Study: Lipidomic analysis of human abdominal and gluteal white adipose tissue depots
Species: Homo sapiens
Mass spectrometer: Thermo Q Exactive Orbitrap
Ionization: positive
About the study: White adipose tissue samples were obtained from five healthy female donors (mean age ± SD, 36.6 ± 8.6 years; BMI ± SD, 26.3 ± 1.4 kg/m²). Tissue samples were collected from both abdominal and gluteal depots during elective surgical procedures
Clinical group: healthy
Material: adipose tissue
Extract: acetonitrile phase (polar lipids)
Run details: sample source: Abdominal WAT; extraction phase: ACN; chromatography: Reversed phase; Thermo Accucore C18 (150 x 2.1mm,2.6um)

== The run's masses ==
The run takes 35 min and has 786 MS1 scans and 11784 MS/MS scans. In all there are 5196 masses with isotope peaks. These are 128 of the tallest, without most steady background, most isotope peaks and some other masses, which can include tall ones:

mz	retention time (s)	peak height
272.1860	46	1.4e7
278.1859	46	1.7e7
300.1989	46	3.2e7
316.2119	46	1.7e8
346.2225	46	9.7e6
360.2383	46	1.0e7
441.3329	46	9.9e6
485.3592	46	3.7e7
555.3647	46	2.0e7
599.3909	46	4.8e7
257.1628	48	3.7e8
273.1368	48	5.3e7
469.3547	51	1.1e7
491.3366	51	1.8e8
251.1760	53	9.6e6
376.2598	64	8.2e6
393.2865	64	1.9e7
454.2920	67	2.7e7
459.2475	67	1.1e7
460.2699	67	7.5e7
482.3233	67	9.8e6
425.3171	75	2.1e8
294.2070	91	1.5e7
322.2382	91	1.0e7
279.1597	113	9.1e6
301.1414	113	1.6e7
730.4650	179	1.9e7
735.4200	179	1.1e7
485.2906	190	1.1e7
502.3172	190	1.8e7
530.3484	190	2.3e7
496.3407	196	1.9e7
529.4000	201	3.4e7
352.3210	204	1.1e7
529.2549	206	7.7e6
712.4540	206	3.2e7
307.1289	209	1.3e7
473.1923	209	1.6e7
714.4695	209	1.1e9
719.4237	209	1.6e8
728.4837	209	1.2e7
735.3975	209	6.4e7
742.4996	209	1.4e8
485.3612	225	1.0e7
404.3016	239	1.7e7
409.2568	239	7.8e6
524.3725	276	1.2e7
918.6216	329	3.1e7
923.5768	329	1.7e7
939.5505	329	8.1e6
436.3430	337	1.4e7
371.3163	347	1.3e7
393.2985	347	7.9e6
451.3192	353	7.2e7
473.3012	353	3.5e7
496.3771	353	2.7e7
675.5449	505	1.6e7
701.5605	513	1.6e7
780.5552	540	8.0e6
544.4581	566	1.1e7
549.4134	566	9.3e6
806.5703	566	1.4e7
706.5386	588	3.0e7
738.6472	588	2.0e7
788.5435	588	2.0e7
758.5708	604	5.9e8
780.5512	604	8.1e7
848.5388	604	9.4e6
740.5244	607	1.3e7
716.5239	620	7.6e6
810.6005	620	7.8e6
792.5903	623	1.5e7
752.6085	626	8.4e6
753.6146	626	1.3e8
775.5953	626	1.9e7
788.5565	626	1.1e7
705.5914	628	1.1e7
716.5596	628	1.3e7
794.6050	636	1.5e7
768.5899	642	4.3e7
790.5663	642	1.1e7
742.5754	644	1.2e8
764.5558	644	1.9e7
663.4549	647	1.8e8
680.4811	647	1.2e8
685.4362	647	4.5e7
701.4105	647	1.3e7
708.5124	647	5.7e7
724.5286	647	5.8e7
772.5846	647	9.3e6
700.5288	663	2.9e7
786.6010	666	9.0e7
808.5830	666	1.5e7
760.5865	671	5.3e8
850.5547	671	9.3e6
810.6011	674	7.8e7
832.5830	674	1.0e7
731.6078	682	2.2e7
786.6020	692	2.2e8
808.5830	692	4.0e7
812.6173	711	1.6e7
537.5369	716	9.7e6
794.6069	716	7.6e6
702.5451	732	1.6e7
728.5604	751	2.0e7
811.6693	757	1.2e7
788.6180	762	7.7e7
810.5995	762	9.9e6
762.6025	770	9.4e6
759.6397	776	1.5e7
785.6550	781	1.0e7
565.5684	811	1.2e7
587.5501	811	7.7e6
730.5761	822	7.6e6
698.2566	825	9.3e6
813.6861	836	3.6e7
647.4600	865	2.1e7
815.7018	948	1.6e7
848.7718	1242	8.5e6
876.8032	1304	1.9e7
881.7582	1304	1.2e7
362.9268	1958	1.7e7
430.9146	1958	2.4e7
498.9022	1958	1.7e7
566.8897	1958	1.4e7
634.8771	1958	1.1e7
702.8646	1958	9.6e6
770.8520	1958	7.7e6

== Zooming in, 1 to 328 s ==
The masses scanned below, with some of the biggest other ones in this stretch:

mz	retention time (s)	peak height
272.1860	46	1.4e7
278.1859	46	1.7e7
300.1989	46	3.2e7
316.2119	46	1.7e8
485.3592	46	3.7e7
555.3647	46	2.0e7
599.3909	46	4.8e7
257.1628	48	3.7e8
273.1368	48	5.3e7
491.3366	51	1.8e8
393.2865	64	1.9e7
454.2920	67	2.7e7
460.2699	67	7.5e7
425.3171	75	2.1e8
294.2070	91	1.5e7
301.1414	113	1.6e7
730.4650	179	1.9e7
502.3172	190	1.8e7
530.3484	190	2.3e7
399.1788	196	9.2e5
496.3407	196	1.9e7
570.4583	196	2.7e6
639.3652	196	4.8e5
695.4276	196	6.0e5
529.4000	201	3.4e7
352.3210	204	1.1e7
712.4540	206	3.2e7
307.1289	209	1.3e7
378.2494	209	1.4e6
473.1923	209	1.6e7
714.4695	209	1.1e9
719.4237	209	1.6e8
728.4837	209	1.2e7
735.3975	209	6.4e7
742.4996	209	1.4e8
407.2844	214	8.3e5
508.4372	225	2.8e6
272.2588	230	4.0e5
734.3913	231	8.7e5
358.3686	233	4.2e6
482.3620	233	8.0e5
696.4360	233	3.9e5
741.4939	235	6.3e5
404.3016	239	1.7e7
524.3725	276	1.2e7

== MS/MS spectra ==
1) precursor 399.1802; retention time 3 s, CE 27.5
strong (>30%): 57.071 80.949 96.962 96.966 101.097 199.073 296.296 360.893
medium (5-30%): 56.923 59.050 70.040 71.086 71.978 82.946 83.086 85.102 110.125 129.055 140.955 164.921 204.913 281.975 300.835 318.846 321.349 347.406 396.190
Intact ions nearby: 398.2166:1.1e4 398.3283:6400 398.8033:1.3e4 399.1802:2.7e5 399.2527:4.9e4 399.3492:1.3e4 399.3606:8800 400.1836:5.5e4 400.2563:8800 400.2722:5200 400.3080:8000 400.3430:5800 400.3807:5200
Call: Fragments with one fitting formula: 129.055 C6H9O3+, 101.097 C6H13O+, 85.102 C6H13+, 70.040 C2H4N3+. No formula scored well. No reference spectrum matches.

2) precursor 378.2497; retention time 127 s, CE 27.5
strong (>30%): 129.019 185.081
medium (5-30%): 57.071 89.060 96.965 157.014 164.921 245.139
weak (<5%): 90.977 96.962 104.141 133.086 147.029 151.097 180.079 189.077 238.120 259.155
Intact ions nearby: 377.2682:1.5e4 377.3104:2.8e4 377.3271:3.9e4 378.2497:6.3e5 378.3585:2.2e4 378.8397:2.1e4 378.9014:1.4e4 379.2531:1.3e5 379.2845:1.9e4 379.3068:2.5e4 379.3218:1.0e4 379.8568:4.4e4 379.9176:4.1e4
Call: [M+NH4]+ of C18H32O7, probably Tributyl citrate, CCCCOC(=O)CC(O)(CC(=O)OCCCC)C(=O)OCCCC. (p = 0.72).
Candidates for C18H32O7 [M+NH4]+, with the chance of each: Tributyl citrate, CCCCOC(=O)CC(O)(CC(=O)OCCCC)C(=O)OCCCC, p=72% | tris(2-methylpropyl) 2-hydroxypropane-1,2,3-tricarboxylate, CC(C)COC(=O)CC(O)(CC(=O)OCC(C)C)C(=O)OCC(C)C, p=5% | dibutyl 2-(1-butylperoxyethenyl)-2-hydroxybutanedioate, C=C(OOCCCC)C(O)(CC(=O)OCCCC)C(=O)OCCCC, p=3% | something else, p=20%
Fragment ions: 57.071 C4H9+ from *CCCC | 89.060 C4H9O2+ | 129.019 C5H5O4+ | 157.014 C6H5O5+ | 185.081 C9H13O4+ | 245.139 C12H21O5+ from *C(O)(CC(=O)OCCCC)C(=O)OCCCC | 259.155 C13H23O5+

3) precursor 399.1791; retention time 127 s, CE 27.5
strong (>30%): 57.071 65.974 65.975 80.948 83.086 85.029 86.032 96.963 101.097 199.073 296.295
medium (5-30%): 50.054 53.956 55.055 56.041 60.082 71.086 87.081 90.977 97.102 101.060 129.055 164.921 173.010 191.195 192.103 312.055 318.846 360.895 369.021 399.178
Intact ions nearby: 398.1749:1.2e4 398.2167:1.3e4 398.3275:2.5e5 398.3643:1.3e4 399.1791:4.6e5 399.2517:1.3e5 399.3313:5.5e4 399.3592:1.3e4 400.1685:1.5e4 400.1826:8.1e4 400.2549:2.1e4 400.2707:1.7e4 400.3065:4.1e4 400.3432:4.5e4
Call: The ion is C18H32KO7+. Another ion of the same compound would help confirm this. Much of the strong signal is not assigned to this ion.

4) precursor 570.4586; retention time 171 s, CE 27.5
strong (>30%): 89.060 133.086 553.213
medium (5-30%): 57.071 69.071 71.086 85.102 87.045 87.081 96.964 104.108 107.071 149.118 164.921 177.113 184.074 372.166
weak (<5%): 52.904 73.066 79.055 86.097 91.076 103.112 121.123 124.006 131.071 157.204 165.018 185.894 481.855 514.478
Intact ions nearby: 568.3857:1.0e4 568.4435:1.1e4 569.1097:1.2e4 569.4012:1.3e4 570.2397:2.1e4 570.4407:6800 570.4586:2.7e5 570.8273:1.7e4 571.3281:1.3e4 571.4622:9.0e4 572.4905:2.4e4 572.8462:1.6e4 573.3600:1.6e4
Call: Likely formula C29H60O9 ([M+NH4]+, ion C29H64NO9+). (p = 0.91).
Candidates for C29H60O9 [M+NH4]+, with the chance of each: CCCCCCCCCCCCCOCCOCCOCCOCCOCCOCCOCCOCCO, p=12% | CCCCCCCCCCCC(C)OCCOCCOCCOCCOCCOCCOCCOCCO, p=10% | CCCCCCCCCCOCCOCCOCCOCCOCCOCCOCCOCCOC(C)C, p=5% | CC(C)CCCCCCCCCCOCCOCCOCCOCCOCCOCCOCCOCCO, p=3% | something else, p=70%
Fragment ions: 57.071 C4H9+ | 69.071 C5H9+ | 71.086 C5H11+ | 85.102 C6H13+ | 87.045 C4H7O2+ | 87.081 C5H11O+ | 89.060 C4H9O2+ | 107.071 C4H11O3+ | 131.071 C6H11O3+ | 133.086 C6H13O3+ | 149.118 C7H17O3+ | 177.113 C8H17O4+

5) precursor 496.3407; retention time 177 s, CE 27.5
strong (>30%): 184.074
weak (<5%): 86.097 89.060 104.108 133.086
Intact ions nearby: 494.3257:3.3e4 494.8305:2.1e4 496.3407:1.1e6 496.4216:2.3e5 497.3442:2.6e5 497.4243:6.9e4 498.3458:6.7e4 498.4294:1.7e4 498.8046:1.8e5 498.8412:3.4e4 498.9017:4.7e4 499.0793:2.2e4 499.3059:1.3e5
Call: Lipid: LPC 16:0 (C24H50NO7P, [M+H]+).
Fragment ions: 86.097 C5H12N+ | 184.074 C5H15NO4P+

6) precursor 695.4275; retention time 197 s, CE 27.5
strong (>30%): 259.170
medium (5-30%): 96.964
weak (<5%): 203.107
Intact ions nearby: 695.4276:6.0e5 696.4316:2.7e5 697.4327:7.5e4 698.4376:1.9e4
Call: Formula candidates: C40H59N2O8+, score 0.29. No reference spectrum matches.

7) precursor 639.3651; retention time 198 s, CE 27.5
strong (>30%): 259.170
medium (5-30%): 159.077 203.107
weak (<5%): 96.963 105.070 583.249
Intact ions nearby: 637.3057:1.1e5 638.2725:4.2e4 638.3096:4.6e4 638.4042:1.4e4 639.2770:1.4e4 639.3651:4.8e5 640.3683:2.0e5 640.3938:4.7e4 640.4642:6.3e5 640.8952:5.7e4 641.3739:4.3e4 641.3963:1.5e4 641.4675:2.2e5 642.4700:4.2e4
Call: Formula candidates: C36H51N2O8+, score 0.54. Under C36H51N2O8+: assigned ions: 259.170 C17H23O2+, 203.107 C13H15O2+, 159.077 C6H11N2O3+. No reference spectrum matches.

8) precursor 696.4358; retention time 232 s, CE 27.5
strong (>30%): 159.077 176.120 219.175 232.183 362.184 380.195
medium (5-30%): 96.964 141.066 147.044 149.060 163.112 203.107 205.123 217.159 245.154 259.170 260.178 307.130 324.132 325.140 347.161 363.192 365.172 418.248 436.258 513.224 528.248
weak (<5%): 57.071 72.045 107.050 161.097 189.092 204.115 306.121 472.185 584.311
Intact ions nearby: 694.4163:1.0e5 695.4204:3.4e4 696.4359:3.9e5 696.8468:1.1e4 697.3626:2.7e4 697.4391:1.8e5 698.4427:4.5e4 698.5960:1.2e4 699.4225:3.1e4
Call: Fragments with one fitting formula: 163.112 C11H15O+, 159.077 C6H11N2O3+, 141.066 C6H9N2O2+. No formula scored well. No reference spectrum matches.

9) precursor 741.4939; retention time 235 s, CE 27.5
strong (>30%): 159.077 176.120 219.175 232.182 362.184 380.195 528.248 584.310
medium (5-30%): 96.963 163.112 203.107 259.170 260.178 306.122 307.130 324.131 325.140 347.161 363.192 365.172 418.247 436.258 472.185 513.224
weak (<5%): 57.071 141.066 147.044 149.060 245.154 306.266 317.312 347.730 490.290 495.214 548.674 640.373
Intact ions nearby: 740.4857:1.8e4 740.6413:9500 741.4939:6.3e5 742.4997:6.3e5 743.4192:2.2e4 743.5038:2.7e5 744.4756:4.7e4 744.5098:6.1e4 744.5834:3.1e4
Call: Fragments with one fitting formula: 163.112 C11H15O+, 159.077 C6H11N2O3+. No formula scored well. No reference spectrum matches.

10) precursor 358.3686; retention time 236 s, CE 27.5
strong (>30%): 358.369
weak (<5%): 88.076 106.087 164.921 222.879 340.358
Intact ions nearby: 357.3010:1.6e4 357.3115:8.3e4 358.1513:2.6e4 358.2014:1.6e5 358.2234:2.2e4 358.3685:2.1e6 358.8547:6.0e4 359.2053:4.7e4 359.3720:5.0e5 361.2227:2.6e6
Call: The ion is C22H48NO2+. (p = 1.00).
Fragment ions: 88.076 C4H10NO+ | 106.087 C4H12NO2+ | 340.358 C22H46NO+ (loss of H2O) | 358.369 precursor

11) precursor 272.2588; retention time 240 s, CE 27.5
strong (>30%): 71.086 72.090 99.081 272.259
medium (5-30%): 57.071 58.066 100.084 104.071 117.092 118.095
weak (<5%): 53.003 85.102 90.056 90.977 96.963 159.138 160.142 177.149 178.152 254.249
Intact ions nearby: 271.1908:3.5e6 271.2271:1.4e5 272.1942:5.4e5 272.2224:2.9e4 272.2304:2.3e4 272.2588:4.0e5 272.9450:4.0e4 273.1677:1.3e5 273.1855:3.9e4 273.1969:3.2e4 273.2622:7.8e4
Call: [M+H]+ of C16H33NO2; a weak lead is 2-(Dodecyldimethylammonio)acetate, CCCCCCCCCCCC[N+](C)(C)CC(=O)[O-] or something close to it. (p = 0.59) The spectrum may be mixed.
Fragment ions: 57.071 C4H9+ | 58.066 C3H8N+ | 71.086 C5H11+ | 99.081 C6H11O+ | 104.071 C4H10NO2+ | 117.092 C6H13O2+ | 272.259 precursor

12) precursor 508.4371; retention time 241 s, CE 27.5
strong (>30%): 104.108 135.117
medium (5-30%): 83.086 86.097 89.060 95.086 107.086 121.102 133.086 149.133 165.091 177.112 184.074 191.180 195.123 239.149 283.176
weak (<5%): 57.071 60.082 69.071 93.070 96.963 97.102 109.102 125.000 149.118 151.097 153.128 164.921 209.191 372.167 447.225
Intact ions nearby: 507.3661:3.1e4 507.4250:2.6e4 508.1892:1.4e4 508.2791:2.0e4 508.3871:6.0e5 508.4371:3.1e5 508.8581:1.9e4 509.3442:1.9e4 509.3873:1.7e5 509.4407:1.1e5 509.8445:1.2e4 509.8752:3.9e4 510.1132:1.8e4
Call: Ion formula probably C31H58NO4+. The call may need more than this one scan. (p = 0.84) The spectrum may be mixed.
Fragment ions: 69.071 C5H9+ | 83.086 C6H11+ | 95.086 C7H11+ | 107.086 C8H11+ | 109.102 C8H13+ | 121.102 C9H13+ | 135.117 C10H15+ | 149.118 C7H17O3+ | 149.133 C11H17+ | 153.128 C10H17O+ | 165.091 C10H13O2+ | 191.180 C14H23+

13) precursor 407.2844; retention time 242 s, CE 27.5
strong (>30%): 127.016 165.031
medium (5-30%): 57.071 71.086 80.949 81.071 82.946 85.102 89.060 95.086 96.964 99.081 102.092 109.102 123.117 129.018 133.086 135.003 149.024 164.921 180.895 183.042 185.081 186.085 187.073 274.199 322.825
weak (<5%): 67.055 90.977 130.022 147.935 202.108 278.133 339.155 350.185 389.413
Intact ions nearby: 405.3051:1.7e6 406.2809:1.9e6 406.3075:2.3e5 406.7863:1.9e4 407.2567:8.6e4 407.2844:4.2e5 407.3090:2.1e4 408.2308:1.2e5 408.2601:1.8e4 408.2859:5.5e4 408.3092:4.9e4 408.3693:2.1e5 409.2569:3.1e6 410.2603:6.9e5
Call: The ion is C20H40NO7+. The selected precursor is its M+1 isotope peak.

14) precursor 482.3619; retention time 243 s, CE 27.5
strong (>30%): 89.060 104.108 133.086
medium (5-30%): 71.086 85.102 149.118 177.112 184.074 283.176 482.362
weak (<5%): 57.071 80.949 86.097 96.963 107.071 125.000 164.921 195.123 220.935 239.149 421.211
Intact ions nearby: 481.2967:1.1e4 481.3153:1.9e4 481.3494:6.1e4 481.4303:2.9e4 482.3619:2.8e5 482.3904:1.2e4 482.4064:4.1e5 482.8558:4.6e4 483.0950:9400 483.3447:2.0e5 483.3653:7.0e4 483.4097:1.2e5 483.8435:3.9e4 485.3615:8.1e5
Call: A weak lead: LPC O-16:0, C24H52NO6P, [M+H]+. (p = 0.65) The spectrum may be mixed.
Fragment ions: 71.086 C5H11+ | 85.102 C6H13+ | 104.108 C5H14NO+ | 149.118 C7H17O3+ | 184.074 C5H15NO4P+ | 482.362 precursor

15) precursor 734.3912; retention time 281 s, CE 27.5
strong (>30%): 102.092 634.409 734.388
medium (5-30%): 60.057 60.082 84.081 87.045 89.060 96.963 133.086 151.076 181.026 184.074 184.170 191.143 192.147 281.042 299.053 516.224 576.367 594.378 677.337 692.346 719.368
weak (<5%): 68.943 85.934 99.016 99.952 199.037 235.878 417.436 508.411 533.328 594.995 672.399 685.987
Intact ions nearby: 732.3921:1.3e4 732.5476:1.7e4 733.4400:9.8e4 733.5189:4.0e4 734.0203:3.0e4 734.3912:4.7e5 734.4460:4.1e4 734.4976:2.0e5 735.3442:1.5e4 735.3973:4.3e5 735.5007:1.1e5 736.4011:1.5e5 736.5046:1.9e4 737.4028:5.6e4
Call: Fragments with one fitting formula: 133.086 C6H13O3+, 102.092 C5H12NO+, 89.060 C4H9O2+, 87.045 C4H7O2+, 84.081 C5H10N+. No formula scored well. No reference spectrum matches.

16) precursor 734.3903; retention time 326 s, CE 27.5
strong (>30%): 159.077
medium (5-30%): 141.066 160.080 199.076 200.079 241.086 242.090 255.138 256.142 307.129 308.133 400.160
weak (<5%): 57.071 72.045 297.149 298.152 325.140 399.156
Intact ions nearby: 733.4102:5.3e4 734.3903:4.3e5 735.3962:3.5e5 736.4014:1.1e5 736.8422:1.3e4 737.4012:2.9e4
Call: Fragments with one fitting formula: 159.077 C6H11N2O3+, 141.066 C6H9N2O2+. No formula scored well. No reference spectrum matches.

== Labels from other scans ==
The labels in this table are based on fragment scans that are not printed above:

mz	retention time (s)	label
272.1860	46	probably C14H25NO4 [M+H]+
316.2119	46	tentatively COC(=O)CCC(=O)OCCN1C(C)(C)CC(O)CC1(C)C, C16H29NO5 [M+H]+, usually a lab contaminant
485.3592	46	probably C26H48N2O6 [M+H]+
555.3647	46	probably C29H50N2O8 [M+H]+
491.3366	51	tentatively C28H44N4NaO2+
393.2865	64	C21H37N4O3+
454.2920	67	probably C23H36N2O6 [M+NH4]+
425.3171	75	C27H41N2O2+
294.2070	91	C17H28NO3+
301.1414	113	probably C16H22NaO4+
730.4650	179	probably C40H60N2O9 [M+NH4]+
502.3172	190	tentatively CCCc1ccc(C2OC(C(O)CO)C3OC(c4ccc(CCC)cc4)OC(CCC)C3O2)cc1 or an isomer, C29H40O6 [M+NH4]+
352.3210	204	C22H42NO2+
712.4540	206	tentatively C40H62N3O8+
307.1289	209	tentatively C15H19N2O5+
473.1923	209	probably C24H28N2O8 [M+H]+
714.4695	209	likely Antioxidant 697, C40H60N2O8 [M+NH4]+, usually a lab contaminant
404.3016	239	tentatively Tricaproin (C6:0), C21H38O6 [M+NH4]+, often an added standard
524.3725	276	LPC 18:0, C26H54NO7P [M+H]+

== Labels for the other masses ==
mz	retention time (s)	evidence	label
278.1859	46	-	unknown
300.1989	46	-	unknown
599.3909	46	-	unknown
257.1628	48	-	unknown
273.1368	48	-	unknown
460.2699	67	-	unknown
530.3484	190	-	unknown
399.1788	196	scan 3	probably C18H32KO7+ (the spectrum may be mixed)
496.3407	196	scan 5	LPC 16:0, C24H50NO7P [M+H]+
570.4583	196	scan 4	probably C29H60O9 [M+NH4]+, in a PEG-type series, so probably a contaminant
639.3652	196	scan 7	unknown
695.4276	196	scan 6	unknown
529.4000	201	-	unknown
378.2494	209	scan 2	likely Tributyl citrate, C18H32O7 [M+NH4]+, usually a lab contaminant
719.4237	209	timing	probably [M+Na]+ of the molecule that gives 714.4695 (likely Antioxidant 697), usually a lab contaminant
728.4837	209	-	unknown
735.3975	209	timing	probably [M+K]+ of the molecule that gives 714.4695 (likely Antioxidant 697), usually a lab contaminant
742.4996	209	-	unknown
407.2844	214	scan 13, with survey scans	probably an isotope peak of 406.2808
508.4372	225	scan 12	tentatively C31H58NO4+ (the spectrum may be mixed)
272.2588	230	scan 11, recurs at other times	tentatively 2-(Dodecyldimethylammonio)acetate or an isomer, C16H33NO2 [M+H]+ (the spectrum may be mixed), usually a lab contaminant (perhaps background, or a peak's tail)
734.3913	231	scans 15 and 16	unknown
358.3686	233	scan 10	C22H48NO2+
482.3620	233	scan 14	tentatively LPC O-16:0, C24H52NO6P [M+H]+ (the spectrum may be mixed)
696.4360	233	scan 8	unknown
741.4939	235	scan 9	unknown

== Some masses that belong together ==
- At 209 s, 3 masses probably come from one molecule, likely Antioxidant 697 (C40H60N2O8), usually a lab contaminant: 714.4695 [M+NH4]+, 719.4237 [M+Na]+ and 735.3975 [M+K]+.